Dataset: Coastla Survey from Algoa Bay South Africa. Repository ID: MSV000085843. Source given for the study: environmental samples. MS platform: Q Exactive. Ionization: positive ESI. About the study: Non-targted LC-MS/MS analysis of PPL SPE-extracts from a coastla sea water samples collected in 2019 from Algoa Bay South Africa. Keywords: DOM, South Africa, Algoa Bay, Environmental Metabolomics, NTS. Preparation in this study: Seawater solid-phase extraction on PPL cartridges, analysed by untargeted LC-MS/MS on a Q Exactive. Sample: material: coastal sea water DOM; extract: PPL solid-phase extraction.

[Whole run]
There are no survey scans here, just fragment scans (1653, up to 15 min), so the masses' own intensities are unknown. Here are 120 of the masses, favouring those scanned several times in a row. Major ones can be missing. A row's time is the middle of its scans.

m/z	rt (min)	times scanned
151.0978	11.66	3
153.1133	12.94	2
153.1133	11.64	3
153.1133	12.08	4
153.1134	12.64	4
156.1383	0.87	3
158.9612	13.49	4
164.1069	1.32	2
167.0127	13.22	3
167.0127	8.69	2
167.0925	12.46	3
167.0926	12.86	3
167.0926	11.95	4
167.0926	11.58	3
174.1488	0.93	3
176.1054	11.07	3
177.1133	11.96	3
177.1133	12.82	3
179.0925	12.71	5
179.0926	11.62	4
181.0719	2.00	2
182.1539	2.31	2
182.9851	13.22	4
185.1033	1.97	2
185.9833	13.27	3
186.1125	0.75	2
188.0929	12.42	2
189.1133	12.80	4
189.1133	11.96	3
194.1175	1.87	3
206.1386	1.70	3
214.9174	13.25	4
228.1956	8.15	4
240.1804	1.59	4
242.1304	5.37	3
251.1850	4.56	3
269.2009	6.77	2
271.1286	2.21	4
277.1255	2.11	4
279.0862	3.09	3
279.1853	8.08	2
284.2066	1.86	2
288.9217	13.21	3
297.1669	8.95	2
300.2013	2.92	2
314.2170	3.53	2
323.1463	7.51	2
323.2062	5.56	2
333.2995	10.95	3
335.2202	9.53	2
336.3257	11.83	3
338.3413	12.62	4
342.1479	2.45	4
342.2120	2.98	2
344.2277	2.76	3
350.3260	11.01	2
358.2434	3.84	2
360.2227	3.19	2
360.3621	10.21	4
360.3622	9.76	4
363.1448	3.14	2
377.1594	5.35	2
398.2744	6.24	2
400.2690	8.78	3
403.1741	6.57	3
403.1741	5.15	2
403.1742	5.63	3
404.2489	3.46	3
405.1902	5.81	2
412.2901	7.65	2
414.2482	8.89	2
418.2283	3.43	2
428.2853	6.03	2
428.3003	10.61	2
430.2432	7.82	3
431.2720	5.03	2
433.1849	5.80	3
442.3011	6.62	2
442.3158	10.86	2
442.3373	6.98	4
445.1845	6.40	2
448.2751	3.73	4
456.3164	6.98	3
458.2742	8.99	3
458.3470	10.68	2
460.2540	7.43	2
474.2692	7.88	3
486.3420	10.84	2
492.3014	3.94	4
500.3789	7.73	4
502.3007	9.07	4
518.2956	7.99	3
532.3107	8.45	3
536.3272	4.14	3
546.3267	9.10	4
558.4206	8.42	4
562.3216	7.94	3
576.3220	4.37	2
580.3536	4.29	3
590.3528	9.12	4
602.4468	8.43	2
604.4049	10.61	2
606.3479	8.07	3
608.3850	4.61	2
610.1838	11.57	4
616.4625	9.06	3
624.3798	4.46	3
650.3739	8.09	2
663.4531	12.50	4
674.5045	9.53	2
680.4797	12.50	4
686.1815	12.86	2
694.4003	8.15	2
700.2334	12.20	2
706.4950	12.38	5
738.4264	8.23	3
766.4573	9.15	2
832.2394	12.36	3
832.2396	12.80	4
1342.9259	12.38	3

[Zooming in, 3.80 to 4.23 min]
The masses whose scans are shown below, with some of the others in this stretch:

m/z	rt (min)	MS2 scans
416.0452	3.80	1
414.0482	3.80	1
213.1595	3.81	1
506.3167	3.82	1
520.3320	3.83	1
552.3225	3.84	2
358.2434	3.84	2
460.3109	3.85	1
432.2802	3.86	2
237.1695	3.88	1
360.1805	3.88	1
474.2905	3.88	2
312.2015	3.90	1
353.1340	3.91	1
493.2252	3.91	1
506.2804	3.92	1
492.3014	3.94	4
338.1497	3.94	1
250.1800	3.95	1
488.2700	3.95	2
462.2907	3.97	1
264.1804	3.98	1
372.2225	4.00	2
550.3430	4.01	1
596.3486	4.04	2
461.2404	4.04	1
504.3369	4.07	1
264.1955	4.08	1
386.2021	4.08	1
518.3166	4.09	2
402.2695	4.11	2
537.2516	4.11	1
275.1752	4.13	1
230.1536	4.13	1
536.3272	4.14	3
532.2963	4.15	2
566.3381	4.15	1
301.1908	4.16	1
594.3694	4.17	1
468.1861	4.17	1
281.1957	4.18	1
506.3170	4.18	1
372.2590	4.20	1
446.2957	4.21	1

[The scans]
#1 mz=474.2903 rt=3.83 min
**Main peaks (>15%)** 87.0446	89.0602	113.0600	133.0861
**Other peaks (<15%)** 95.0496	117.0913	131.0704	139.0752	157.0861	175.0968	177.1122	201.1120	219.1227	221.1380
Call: Ion C20H44NO11+, likely [M+NH4]+ of C20H40O11; structure open. Class: Organooxygen compounds.
Ranked candidates for C20H40O11 [M+NH4]+:
CC(=O)OCCOCCOCCOCCOCCOCCOCCOCCOCCO (in silico), p=0.23
not listed, p=0.77
Peaks:
87.0446 C4H7O2+
89.0602 C4H9O2+
95.0496 C6H7O+
113.0600 C6H9O2+
131.0704 C6H11O3+
133.0861 C6H13O3+

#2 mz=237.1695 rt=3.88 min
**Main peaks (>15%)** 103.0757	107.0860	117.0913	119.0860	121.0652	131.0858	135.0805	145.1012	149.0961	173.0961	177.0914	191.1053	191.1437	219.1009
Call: By mass alone: 119.0860 C9H11+, 117.0913 C6H13O2+, 107.0860 C8H11+, 103.0757 C5H11O2+. No confident formula. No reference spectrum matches.

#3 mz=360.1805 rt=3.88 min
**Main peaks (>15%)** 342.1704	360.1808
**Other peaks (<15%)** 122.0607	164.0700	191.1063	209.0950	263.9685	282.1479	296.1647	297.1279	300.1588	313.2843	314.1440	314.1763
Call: The ion is C20H26NO5+.
Peaks:
314.1763 C19H24NO3+ loss of CH2O2
342.1704 C20H24NO4+ loss of H2O
360.1808 C20H26NO5+ precursor

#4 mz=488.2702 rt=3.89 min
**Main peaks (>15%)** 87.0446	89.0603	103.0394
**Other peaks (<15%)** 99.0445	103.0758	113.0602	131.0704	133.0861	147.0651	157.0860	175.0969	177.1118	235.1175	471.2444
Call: Ion C20H42NO12+, likely [M+NH4]+ of C20H38O12; structure open. Class: Carboxylic acids and derivatives.
Ranked candidates for C20H38O12 [M+NH4]+:
CC(=O)OCCOCCOCCOCCOCCOCCOCCOCCOCC(=O)O, p=0.23
COC(=O)CCOCCOCCOCCOCCOCCOCCOCCOCC(=O)O, p=0.13
O=CCOCCOCCOCCOCCOCCOCCOCCOCCOCC(=O)O (in silico), p=0.05
not listed, p=0.59
Peaks:
87.0446 C4H7O2+
89.0603 C4H9O2+
99.0445 C5H7O2+
103.0394 C4H7O3+
103.0758 C5H11O2+
131.0704 C6H11O3+
133.0861 C6H13O3+
147.0651 C6H11O4+

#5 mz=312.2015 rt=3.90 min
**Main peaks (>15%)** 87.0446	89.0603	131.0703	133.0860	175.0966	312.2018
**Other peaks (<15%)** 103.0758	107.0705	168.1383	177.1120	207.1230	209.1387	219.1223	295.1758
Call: Ion C13H30NO7+, likely [M+NH4]+ of C13H26O7; structure open.
Ranked candidates for C13H26O7 [M+NH4]+:
COCCOCCOCCOCCOCCC(=O)OC, p=0.29
OCCOCCOCCOCCOCCOCC1CO1, p=0.04
COCCOCCOCCOCCOCCOCC=O, p=0.04
not listed, p=0.63
Peaks:
87.0446 C4H7O2+
89.0603 C4H9O2+
103.0758 C5H11O2+
107.0705 C4H11O3+
131.0703 C6H11O3+
133.0860 C6H13O3+
168.1383 C10H18NO+
177.1120 C8H17O4+
207.1230 C9H19O5+
209.1387 C9H21O5+
219.1223 C10H19O5+
295.1758 C13H27O7+ loss of NH3
312.2018 C13H30NO7+ precursor

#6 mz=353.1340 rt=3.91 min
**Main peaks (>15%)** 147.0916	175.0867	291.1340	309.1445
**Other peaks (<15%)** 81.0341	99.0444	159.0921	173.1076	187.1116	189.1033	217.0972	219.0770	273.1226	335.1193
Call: [M+H]+ of C16H20N2O7, probably Cc1cc2nc(C(=O)O)c(=O)n(CC(O)C(O)C(O)CO)c2cc1C.
Ranked candidates for C16H20N2O7 [M+H]+:
Cc1cc2nc(C(=O)O)c(=O)n(CC(O)C(O)C(O)CO)c2cc1C, p=0.73
Cc1cc2[nH]c(=O)c(C(=O)O)nc2c(CC(O)C(O)C(O)CO)c1C, p=0.03
not listed, p=0.24
Peaks:
81.0341 C5H5O+
147.0916 C9H11N2+
159.0921 C10H11N2+
173.1076 C11H13N2+
175.0867 C10H11N2O+
189.1033 C11H13N2O+
217.0972 C12H13N2O2+
219.0770 C11H11N2O3+ (piece *n1c(=O)c(C(=O)O)nc2cc(C)c(C)cc21)
291.1340 C15H19N2O4+ loss of CH2O3
309.1445 C15H21N2O5+ loss of CO2

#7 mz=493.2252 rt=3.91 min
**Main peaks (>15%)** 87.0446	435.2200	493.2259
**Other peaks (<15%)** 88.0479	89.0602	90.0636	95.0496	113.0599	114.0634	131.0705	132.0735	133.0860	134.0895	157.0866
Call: Elutes with scan 4, and together they fit one molecule, C20H38O12, as [M+NH4]+ there and [M+Na]+ here. So this ion is probably C20H38NaO12+.
Peaks:
87.0446 C4H7O2+
89.0602 C4H9O2+
95.0496 C6H7O+
113.0599 C6H9O2+
131.0705 C6H11O3+
133.0860 C6H13O3+
157.0866 C8H13O3+
435.2200 C18H36NaO10+ loss of C2H2O2
493.2259 C20H38NaO12+ precursor

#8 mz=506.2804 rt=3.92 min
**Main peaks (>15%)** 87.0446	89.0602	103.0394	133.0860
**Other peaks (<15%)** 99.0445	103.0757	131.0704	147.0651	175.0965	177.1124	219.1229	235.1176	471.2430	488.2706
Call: The ion is C20H44NO13+. This ion alone may not settle the call.
Peaks:
87.0446 C4H7O2+
89.0602 C4H9O2+
99.0445 C5H7O2+
103.0394 C4H7O3+
103.0757 C5H11O2+
131.0704 C6H11O3+
133.0860 C6H13O3+
147.0651 C6H11O4+
175.0965 C8H15O4+
235.1176 C10H19O6+
488.2706 C20H42NO12+ loss of H2O

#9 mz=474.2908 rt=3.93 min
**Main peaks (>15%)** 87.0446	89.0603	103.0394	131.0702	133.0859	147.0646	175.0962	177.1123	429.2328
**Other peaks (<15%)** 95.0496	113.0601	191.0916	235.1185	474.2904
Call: Ion C20H44NO11+, likely [M+NH4]+ of C20H40O11; structure open.
Ranked candidates for C20H40O11 [M+NH4]+:
CCOC(=O)COCCOCCOCCOCCOCCOCCOCCOCCO (in silico), p=0.19
not listed, p=0.81
Peaks:
87.0446 C4H7O2+
89.0603 C4H9O2+
95.0496 C6H7O+
103.0394 C4H7O3+
113.0601 C6H9O2+
131.0702 C6H11O3+
133.0859 C6H13O3+
147.0646 C6H11O4+
175.0962 C8H15O4+
177.1123 C8H17O4+
191.0916 C8H15O5+
235.1185 C10H19O6+
429.2328 C18H37O11+ loss of C2H7N
474.2904 C20H44NO11+ precursor

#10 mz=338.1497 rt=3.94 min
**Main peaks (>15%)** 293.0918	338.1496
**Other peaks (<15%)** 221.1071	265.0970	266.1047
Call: [M+H]+ of C19H19N3O3, probably Zolpidem carboxylic acid, Cc1ccc2nc(-c3ccc(C(=O)O)cc3)c(CC(=O)N(C)C)n2c1. Class: Azoles.
Ranked candidates for C19H19N3O3 [M+H]+:
Zolpidem carboxylic acid, Cc1ccc2nc(-c3ccc(C(=O)O)cc3)c(CC(=O)N(C)C)n2c1, p=0.86
Cc1ccc(-c2nc3ccc(C(=O)O)cn3c2CC(=O)N(C)C)cc1, p=0.09
not listed, p=0.05
Peaks:
221.1071 C15H13N2+
265.0970 C16H13N2O2+ (piece *Cc1c(-c2ccc(C(=O)O)cc2)nc2ccc(C)cn12)
266.1047 C16H14N2O2+•
293.0918 C17H13N2O3+ loss of C2H7N
338.1496 C19H20N3O3+ precursor

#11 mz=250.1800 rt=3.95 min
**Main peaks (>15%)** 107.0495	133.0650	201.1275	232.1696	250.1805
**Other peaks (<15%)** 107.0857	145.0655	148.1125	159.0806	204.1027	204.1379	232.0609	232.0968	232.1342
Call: Level 2: N,O-Didesvenlafaxine | C15H23NO2 | [M+H]+ | CNCC(c1ccc(O)cc1)C1(O)CCCCC1 Regioisomers cannot be ruled out by MS2. Belongs to Organic oxygen compounds > Organooxygen compounds.
Peaks:
107.0495 C7H7O+
133.0650 C9H9O+
201.1275 C14H17O+
232.1696 C15H22NO+ loss of H2O
250.1805 C15H24NO2+ precursor

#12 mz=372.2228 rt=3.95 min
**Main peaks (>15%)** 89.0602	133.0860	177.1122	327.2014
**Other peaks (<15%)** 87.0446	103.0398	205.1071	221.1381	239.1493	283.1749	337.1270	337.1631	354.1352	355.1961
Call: Ion C15H34NO9+, likely [M+NH4]+ of C15H30O9; structure open.
Ranked candidates for C15H30O9 [M+NH4]+:
O=C(O)CCOCCOCCOCCOCCOCCOCCO, p=0.11
O=COCCOCCOCCOCCOCCOCCOCCO (in silico), p=0.10
not listed, p=0.79
Peaks:
89.0602 C4H9O2+
133.0860 C6H13O3+
177.1122 C8H17O4+
327.2014 C14H31O8+ loss of CH3NO
355.1961 C15H31O9+ loss of NH3

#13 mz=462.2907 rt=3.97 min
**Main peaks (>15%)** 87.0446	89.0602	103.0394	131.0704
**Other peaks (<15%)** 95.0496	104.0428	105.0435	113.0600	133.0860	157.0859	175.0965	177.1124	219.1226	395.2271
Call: Ion C19H44NO11+, likely [M+NH4]+ of C19H40O11; structure open.
Ranked candidates for C19H40O11 [M+NH4]+:
COC(O)COCCOCCOCCOCCOCCOCCOCCOCCO, p=0.18
OCCOCCOCCOCCOCCOCCOCCOCCOCCOCO, p=0.05
not listed, p=0.77
Peaks:
87.0446 C4H7O2+
89.0602 C4H9O2+
95.0496 C6H7O+
103.0394 C4H7O3+
113.0600 C6H9O2+
131.0704 C6H11O3+
133.0860 C6H13O3+
175.0965 C8H15O4+
219.1226 C10H19O5+

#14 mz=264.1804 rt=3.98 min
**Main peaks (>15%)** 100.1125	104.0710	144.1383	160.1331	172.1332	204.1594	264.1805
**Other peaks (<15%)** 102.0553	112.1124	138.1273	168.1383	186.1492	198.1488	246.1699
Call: The ion is C12H26NO5+. Class: Carboxylic acids and derivatives.
Peaks:
100.1125 C6H14N+
104.0710 C4H10NO2+
112.1124 C7H14N+
144.1383 C8H18NO+
160.1331 C8H18NO2+
172.1332 C9H18NO2+ loss of C3H8O3
198.1488 C11H20NO2+
204.1594 C10H22NO3+ loss of C2H4O2
246.1699 C12H24NO4+ loss of H2O
264.1805 C12H26NO5+ precursor

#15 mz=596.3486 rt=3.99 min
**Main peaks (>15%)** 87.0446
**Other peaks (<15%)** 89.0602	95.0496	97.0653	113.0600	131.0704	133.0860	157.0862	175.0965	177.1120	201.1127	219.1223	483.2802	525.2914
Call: By mass alone: 133.0860 C6H13O3+, 131.0704 C6H11O3+, 113.0600 C6H9O2+, 89.0602 C4H9O2+, 87.0446 C4H7O2+. No confident formula. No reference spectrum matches.

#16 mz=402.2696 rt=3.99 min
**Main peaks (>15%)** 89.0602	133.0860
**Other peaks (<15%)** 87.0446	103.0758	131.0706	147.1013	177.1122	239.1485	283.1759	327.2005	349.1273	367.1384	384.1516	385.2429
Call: Ion C17H40NO9+, likely [M+NH4]+ of C17H36O9; structure open.
Peaks:
87.0446 C4H7O2+
89.0602 C4H9O2+
133.0860 C6H13O3+
177.1122 C8H17O4+
239.1485 C10H23O6+
283.1759 C12H27O7+
385.2429 C17H37O9+ loss of NH3

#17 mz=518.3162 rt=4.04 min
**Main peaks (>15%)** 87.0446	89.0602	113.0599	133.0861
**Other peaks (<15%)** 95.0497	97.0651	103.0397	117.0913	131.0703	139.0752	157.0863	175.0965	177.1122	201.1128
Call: Ion C22H48NO12+, likely [M+NH4]+ of C22H44O12; structure open.
Ranked candidates for C22H44O12 [M+NH4]+:
CC(=O)OCCOCCOCCOCCOCCOCCOCCOCCOCCOCCO (in silico), p=0.21
COC(=O)CCOCCOCCOCCOCCOCCOCCOCCOCCOCCO, p=0.03
not listed, p=0.76
Peaks:
87.0446 C4H7O2+
89.0602 C4H9O2+
95.0497 C6H7O+
113.0599 C6H9O2+
131.0703 C6H11O3+
133.0861 C6H13O3+

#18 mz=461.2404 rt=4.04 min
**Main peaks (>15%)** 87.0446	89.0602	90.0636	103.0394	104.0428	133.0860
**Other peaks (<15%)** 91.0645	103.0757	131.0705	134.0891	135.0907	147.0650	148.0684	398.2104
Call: By mass alone: 133.0860 C6H13O3+, 131.0705 C6H11O3+, 103.0757 C5H11O2+, 103.0394 C4H7O3+, 89.0602 C4H9O2+, 87.0446 C4H7O2+. Often a marker: 133.0860 (polyethylene glycol unit), 89.0602 (polyethylene glycol unit); isomers are possible. No confident formula. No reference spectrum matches.

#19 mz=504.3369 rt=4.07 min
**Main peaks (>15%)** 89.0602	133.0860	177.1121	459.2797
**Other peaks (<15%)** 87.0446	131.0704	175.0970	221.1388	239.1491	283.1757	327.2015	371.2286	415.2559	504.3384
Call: Ion C22H50NO11+, likely [M+NH4]+ of C22H46O11; structure open.
Ranked candidates for C22H46O11 [M+NH4]+:
CCOCCOCCOCCOCCOCCOCCOCCOCCOCCOCCO, p=0.62
OCCOCCOCCOCCOCCCCOCCOCCOCCOCCOCCO, p=0.03
not listed, p=0.35
Peaks:
87.0446 C4H7O2+
89.0602 C4H9O2+
133.0860 C6H13O3+
177.1121 C8H17O4+
459.2797 C20H43O11+ loss of C2H7N
504.3384 C22H50NO11+ precursor

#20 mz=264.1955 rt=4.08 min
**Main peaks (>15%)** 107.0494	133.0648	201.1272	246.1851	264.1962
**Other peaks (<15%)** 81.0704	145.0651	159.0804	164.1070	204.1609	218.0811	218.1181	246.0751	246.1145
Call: [M+H]+ of C16H25NO2. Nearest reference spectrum Desvenlafaxine, CN(C)CC(c1ccc(O)cc1)C1(O)CCCCC1; the fit is partial, so an isomer is as likely.
Peaks:
133.0648 C9H9O+
145.0651 C10H9O+
164.1070 C10H14NO+
201.1272 C14H17O+
246.1851 C16H24NO+ loss of H2O
264.1962 C16H26NO2+ precursor

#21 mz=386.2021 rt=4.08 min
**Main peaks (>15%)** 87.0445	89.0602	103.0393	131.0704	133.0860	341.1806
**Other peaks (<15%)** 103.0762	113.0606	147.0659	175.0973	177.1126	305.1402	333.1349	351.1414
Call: Ion C15H32NO10+, likely [M+NH4]+ of C15H28O10; structure open.
Peaks:
87.0445 C4H7O2+
89.0602 C4H9O2+
103.0393 C4H7O3+
103.0762 C5H11O2+
113.0606 C6H9O2+
131.0704 C6H11O3+
133.0860 C6H13O3+
147.0659 C6H11O4+
175.0973 C8H15O4+
177.1126 C8H17O4+
341.1806 C14H29O9+ loss of CH3NO

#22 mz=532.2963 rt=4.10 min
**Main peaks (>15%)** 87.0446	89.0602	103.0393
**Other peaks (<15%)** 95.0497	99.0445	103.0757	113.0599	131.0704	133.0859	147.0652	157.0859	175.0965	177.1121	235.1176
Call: Ion C22H46NO13+, likely [M+NH4]+ of C22H42O13; structure open. Class: Carboxylic acids and derivatives.
Ranked candidates for C22H42O13 [M+NH4]+:
CC(=O)OCCOCCOCCOCCOCCOCCOCCOCCOCCOCC(=O)O, p=0.43
O=CCOCCOCCOCCOCCOCCOCCOCCOCCOCCOCC(=O)O, p=0.11
COC(=O)CCOCCOCCOCCOCCOCCOCCOCCOCCOCC(=O)O, p=0.09
not listed, p=0.37
Peaks:
87.0446 C4H7O2+
89.0602 C4H9O2+
103.0393 C4H7O3+
103.0757 C5H11O2+
131.0704 C6H11O3+
133.0859 C6H13O3+
147.0652 C6H11O4+

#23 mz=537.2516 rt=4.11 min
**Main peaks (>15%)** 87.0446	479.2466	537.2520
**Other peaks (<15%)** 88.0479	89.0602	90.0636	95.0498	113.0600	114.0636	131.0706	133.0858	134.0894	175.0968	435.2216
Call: Appears at about the same time as scan 22, and the two masses fit one molecule, C22H42O13, as [M+NH4]+ there and [M+Na]+ here. That would make the ion C22H42NaO13+.
Peaks:
87.0446 C4H7O2+
89.0602 C4H9O2+
95.0498 C6H7O+
113.0600 C6H9O2+
131.0706 C6H11O3+
133.0858 C6H13O3+
479.2466 C20H40NaO11+ loss of C2H2O2
537.2520 C22H42NaO13+ precursor

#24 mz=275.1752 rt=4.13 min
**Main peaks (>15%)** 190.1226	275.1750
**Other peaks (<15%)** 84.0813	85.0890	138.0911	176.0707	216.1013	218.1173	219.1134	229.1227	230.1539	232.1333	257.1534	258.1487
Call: Best ion formula, uncertain: C16H23N2O2+.
Ranked candidates for C16H22N2O2 [M+H]+:
Cc1cc2c(c3c1NC(=O)C3(C)C)OC(C)(CN)C2C, p=0.14
not listed, p=0.86
Peaks:
84.0813 C5H10N+
138.0911 C8H12NO+
176.0707 C10H10NO2+ loss of C6H13N
190.1226 C12H16NO+ loss of C4H7NO
218.1173 C13H16NO2+ loss of C3H7N
219.1134 C12H15N2O2+ loss of C4H8
229.1227 C15H17O2+ loss of CH6N2
230.1539 C15H20NO+ loss of CH3NO
232.1333 C14H18NO2+ loss of C2H5N
258.1487 C16H20NO2+ loss of NH3
275.1750 C16H23N2O2+ precursor

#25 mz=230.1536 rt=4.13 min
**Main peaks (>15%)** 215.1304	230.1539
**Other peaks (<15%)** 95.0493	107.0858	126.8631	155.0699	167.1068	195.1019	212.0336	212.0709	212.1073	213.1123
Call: Ion C15H20NO+, likely [M+H]+ of C15H19NO; structure open.
Peaks:
215.1304 C14H17NO+•
230.1539 C15H20NO+ precursor

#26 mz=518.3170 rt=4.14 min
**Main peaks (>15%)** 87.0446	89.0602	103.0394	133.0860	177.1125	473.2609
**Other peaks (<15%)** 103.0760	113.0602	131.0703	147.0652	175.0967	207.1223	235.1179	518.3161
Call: Ion C22H48NO12+, likely [M+NH4]+ of C22H44O12; structure open. Class: Carboxylic acids and derivatives.
Ranked candidates for C22H44O12 [M+NH4]+:
CCOC(=O)COCCOCCOCCOCCOCCOCCOCCOCCOCCO (in silico), p=0.20
COC(=O)CCOCCOCCOCCOCCOCCOCCOCCOCCOCCO, p=0.03
not listed, p=0.77
Peaks:
87.0446 C4H7O2+
89.0602 C4H9O2+
103.0394 C4H7O3+
103.0760 C5H11O2+
113.0602 C6H9O2+
131.0703 C6H11O3+
133.0860 C6H13O3+
147.0652 C6H11O4+
175.0967 C8H15O4+
177.1125 C8H17O4+
235.1179 C10H19O6+
473.2609 C20H41O12+ loss of C2H7N
518.3161 C22H48NO12+ precursor

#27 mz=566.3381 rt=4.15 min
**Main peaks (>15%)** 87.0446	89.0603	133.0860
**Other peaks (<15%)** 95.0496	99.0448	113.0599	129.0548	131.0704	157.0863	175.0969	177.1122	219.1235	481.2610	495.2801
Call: Best ion formula, uncertain: C23H52NO14+.
Ranked candidates for C23H48O14 [M+NH4]+:
OCCOCCOCCOCCOCCOC(CO)(CO)OCCOCCOCCOCCOCCO, p=0.37
not listed, p=0.63
Peaks:
87.0446 C4H7O2+
89.0603 C4H9O2+
95.0496 C6H7O+
113.0599 C6H9O2+
131.0704 C6H11O3+
133.0860 C6H13O3+
157.0863 C8H13O3+

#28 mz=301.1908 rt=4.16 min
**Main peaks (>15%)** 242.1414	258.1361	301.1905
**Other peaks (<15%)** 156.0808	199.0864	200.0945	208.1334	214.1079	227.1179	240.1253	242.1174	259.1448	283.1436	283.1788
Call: Ion C18H25N2O2+, likely [M+H]+ of C18H24N2O2; structure open.
Peaks:
208.1334 C12H18NO2+ loss of C6H7N
227.1179 C14H15N2O+ loss of C4H10O
242.1174 C15H16NO2+ loss of C3H9N
242.1414 C15H18N2O+•
258.1361 C15H18N2O2+•
259.1448 C15H19N2O2+ loss of C3H6
301.1905 C18H25N2O2+ precursor

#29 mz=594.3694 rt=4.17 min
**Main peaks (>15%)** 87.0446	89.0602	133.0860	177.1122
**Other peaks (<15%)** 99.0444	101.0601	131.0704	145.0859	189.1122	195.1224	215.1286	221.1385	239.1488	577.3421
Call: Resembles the [M+NH4]+ spectrum of dodecaethylene glycol (OCCOCCOCCOCCOCCOCCOCCOCCOCCOCCOCCOCCO, m/z 564.3590); the precursor differs by +CH2O. (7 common, 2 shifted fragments) Ion C25H56NO14+, neutral C25H52O14. The scaffold is a hypothesis.
Peaks:
87.0446 C4H7O2+
89.0602 C4H9O2+
131.0704 C6H11O3+
133.0860 C6H13O3+
177.1122 C8H17O4+
221.1385 C10H21O5+

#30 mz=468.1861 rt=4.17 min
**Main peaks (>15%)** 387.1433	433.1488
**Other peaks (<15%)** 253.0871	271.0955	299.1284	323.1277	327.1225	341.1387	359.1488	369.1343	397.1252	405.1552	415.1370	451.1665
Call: Ion C22H30NO10+, likely [M+NH4]+ of C22H26O10; structure open.

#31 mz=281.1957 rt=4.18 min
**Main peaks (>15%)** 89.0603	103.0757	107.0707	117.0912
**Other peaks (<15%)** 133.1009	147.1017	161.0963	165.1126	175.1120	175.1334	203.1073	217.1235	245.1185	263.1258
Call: Ion C13H29O6+, likely [M+H]+ of C13H28O6; structure open. Class: Organooxygen compounds.
Peaks:
89.0603 C4H9O2+
103.0757 C5H11O2+
107.0707 C4H11O3+
117.0912 C6H13O2+
133.1009 C10H13+
147.1017 C7H15O3+
165.1126 C7H17O4+
175.1334 C9H19O3+

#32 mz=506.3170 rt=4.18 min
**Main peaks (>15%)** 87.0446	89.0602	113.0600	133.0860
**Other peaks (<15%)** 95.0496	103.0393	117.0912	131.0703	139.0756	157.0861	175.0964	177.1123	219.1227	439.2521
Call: Best ion formula, uncertain: C21H48NO12+. Class: Organooxygen compounds.
Ranked candidates for C21H44O12 [M+NH4]+:
OCCOCCOCC(COCCOCCO)(COCCOCCO)COCCOCCO, p=0.10
COC(O)COCCOCCOCCOCCOCCOCCOCCOCCOCCO, p=0.05
not listed, p=0.85
Peaks:
87.0446 C4H7O2+
89.0602 C4H9O2+
95.0496 C6H7O+
103.0393 C4H7O3+
113.0600 C6H9O2+
131.0703 C6H11O3+
133.0860 C6H13O3+
175.0964 C8H15O4+

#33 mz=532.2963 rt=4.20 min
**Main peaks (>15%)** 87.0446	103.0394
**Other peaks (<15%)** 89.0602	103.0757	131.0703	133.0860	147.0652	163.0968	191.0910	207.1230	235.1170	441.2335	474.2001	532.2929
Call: Ion C22H46NO13+, likely [M+NH4]+ of C22H42O13; structure open. Class: Carboxylic acids and derivatives.
Ranked candidates for C22H42O13 [M+NH4]+:
COC(=O)CCOCCOCCOCCOCCOCCOCCOCCOCCOCC(=O)O, p=0.21
O=CCOCCOCCOCCOCCOCCOCCOCCOCCOCCOCC(=O)O, p=0.18
COC(=O)COCCOCCOCCOCCOCCOCCOCCOCCOCC(=O)OC, p=0.06
CC(=O)OCCOCCOCCOCCOCCOCCOCCOCCOCCOCC(=O)O, p=0.06
not listed, p=0.49
Peaks:
87.0446 C4H7O2+
89.0602 C4H9O2+
103.0394 C4H7O3+
103.0757 C5H11O2+
131.0703 C6H11O3+
133.0860 C6H13O3+
147.0652 C6H11O4+
191.0910 C8H15O5+
207.1230 C9H19O5+
532.2929 C22H46NO13+ precursor

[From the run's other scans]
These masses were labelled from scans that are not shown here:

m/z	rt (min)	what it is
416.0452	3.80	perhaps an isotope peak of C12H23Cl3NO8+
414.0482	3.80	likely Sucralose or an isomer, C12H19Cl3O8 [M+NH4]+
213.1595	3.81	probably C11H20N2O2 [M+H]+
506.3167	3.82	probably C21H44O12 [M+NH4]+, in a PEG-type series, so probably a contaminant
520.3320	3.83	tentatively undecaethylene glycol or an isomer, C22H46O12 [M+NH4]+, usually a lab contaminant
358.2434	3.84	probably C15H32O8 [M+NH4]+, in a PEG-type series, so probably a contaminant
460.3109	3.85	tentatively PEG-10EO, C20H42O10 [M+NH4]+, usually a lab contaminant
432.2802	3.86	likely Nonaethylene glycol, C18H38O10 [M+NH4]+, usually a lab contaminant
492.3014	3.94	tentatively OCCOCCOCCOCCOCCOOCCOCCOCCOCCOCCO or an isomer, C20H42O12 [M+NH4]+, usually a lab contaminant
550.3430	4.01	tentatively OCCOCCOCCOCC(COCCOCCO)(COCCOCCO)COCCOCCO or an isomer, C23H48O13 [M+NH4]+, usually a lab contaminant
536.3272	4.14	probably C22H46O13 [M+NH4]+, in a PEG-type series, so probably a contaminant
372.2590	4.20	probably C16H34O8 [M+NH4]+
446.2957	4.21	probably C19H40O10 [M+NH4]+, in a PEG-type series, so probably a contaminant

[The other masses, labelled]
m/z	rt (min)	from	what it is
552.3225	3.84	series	probably an ethoxylated polymer, one of a series with steps of C2H4O
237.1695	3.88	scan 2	not assigned
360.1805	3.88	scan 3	C20H26NO5+
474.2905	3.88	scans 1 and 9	probably C20H40O11 [M+NH4]+, in a PEG-type series, so probably a contaminant
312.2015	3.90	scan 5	probably C13H26O7 [M+NH4]+
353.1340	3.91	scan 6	likely Cc1cc2nc(C(=O)O)c(=O)n(CC(O)C(O)C(O)CO)c2cc1C, C16H20N2O7 [M+H]+
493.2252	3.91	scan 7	probably C20H38O12 [M+Na]+, in a PEG-type series, so probably a contaminant
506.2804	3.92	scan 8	probably C20H44NO13+
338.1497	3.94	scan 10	likely Zolpidem carboxylic acid, C19H19N3O3 [M+H]+
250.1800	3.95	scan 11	putatively N,O-Didesvenlafaxine, C15H23NO2 [M+H]+
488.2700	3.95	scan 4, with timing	probably [M+NH4]+ of the molecule that gives 493.2252 (C20H38O12), in a PEG-type series, so probably a contaminant
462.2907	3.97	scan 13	probably C19H40O11 [M+NH4]+, in a PEG-type series, so probably a contaminant
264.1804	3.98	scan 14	C12H26NO5+
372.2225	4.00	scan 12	probably C15H30O9 [M+NH4]+
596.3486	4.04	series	probably an ethoxylated polymer, one of a series with steps of C2H4O
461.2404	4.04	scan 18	not assigned
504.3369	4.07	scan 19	probably C22H46O11 [M+NH4]+, in a PEG-type series, so probably a contaminant
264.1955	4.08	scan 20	tentatively Desvenlafaxine or an isomer, C16H25NO2 [M+H]+
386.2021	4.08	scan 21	probably C15H28O10 [M+NH4]+
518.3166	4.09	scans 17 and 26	probably C22H44O12 [M+NH4]+, in a PEG-type series, so probably a contaminant
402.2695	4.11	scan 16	probably C17H36O9 [M+NH4]+, in a PEG-type series, so probably a contaminant
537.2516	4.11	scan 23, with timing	probably [M+Na]+ of the molecule that gives 532.2963 (C22H42O13)
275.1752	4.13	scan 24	tentatively C16H23N2O2+
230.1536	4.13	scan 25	probably C15H19NO [M+H]+
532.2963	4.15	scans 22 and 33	probably C22H42O13 [M+NH4]+
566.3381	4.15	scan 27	tentatively C23H52NO14+
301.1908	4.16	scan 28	probably C18H24N2O2 [M+H]+
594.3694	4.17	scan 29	probably C25H52O14 [M+NH4]+, in a PEG-type series, so probably a contaminant
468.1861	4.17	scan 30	probably C22H26O10 [M+NH4]+
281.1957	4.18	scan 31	probably C13H28O6 [M+H]+
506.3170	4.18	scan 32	tentatively C21H48NO12+, in a PEG-type series, so probably a contaminant

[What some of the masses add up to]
- At 3.91 min, 2 masses probably come from one molecule, C20H38O12, in a PEG-type series, so probably a contaminant: 493.2252 [M+Na]+ and 488.2700 [M+NH4]+.
- At 4.15 min, 2 masses probably come from one molecule, C22H42O13: 532.2963 [M+NH4]+ and 537.2516 [M+Na]+.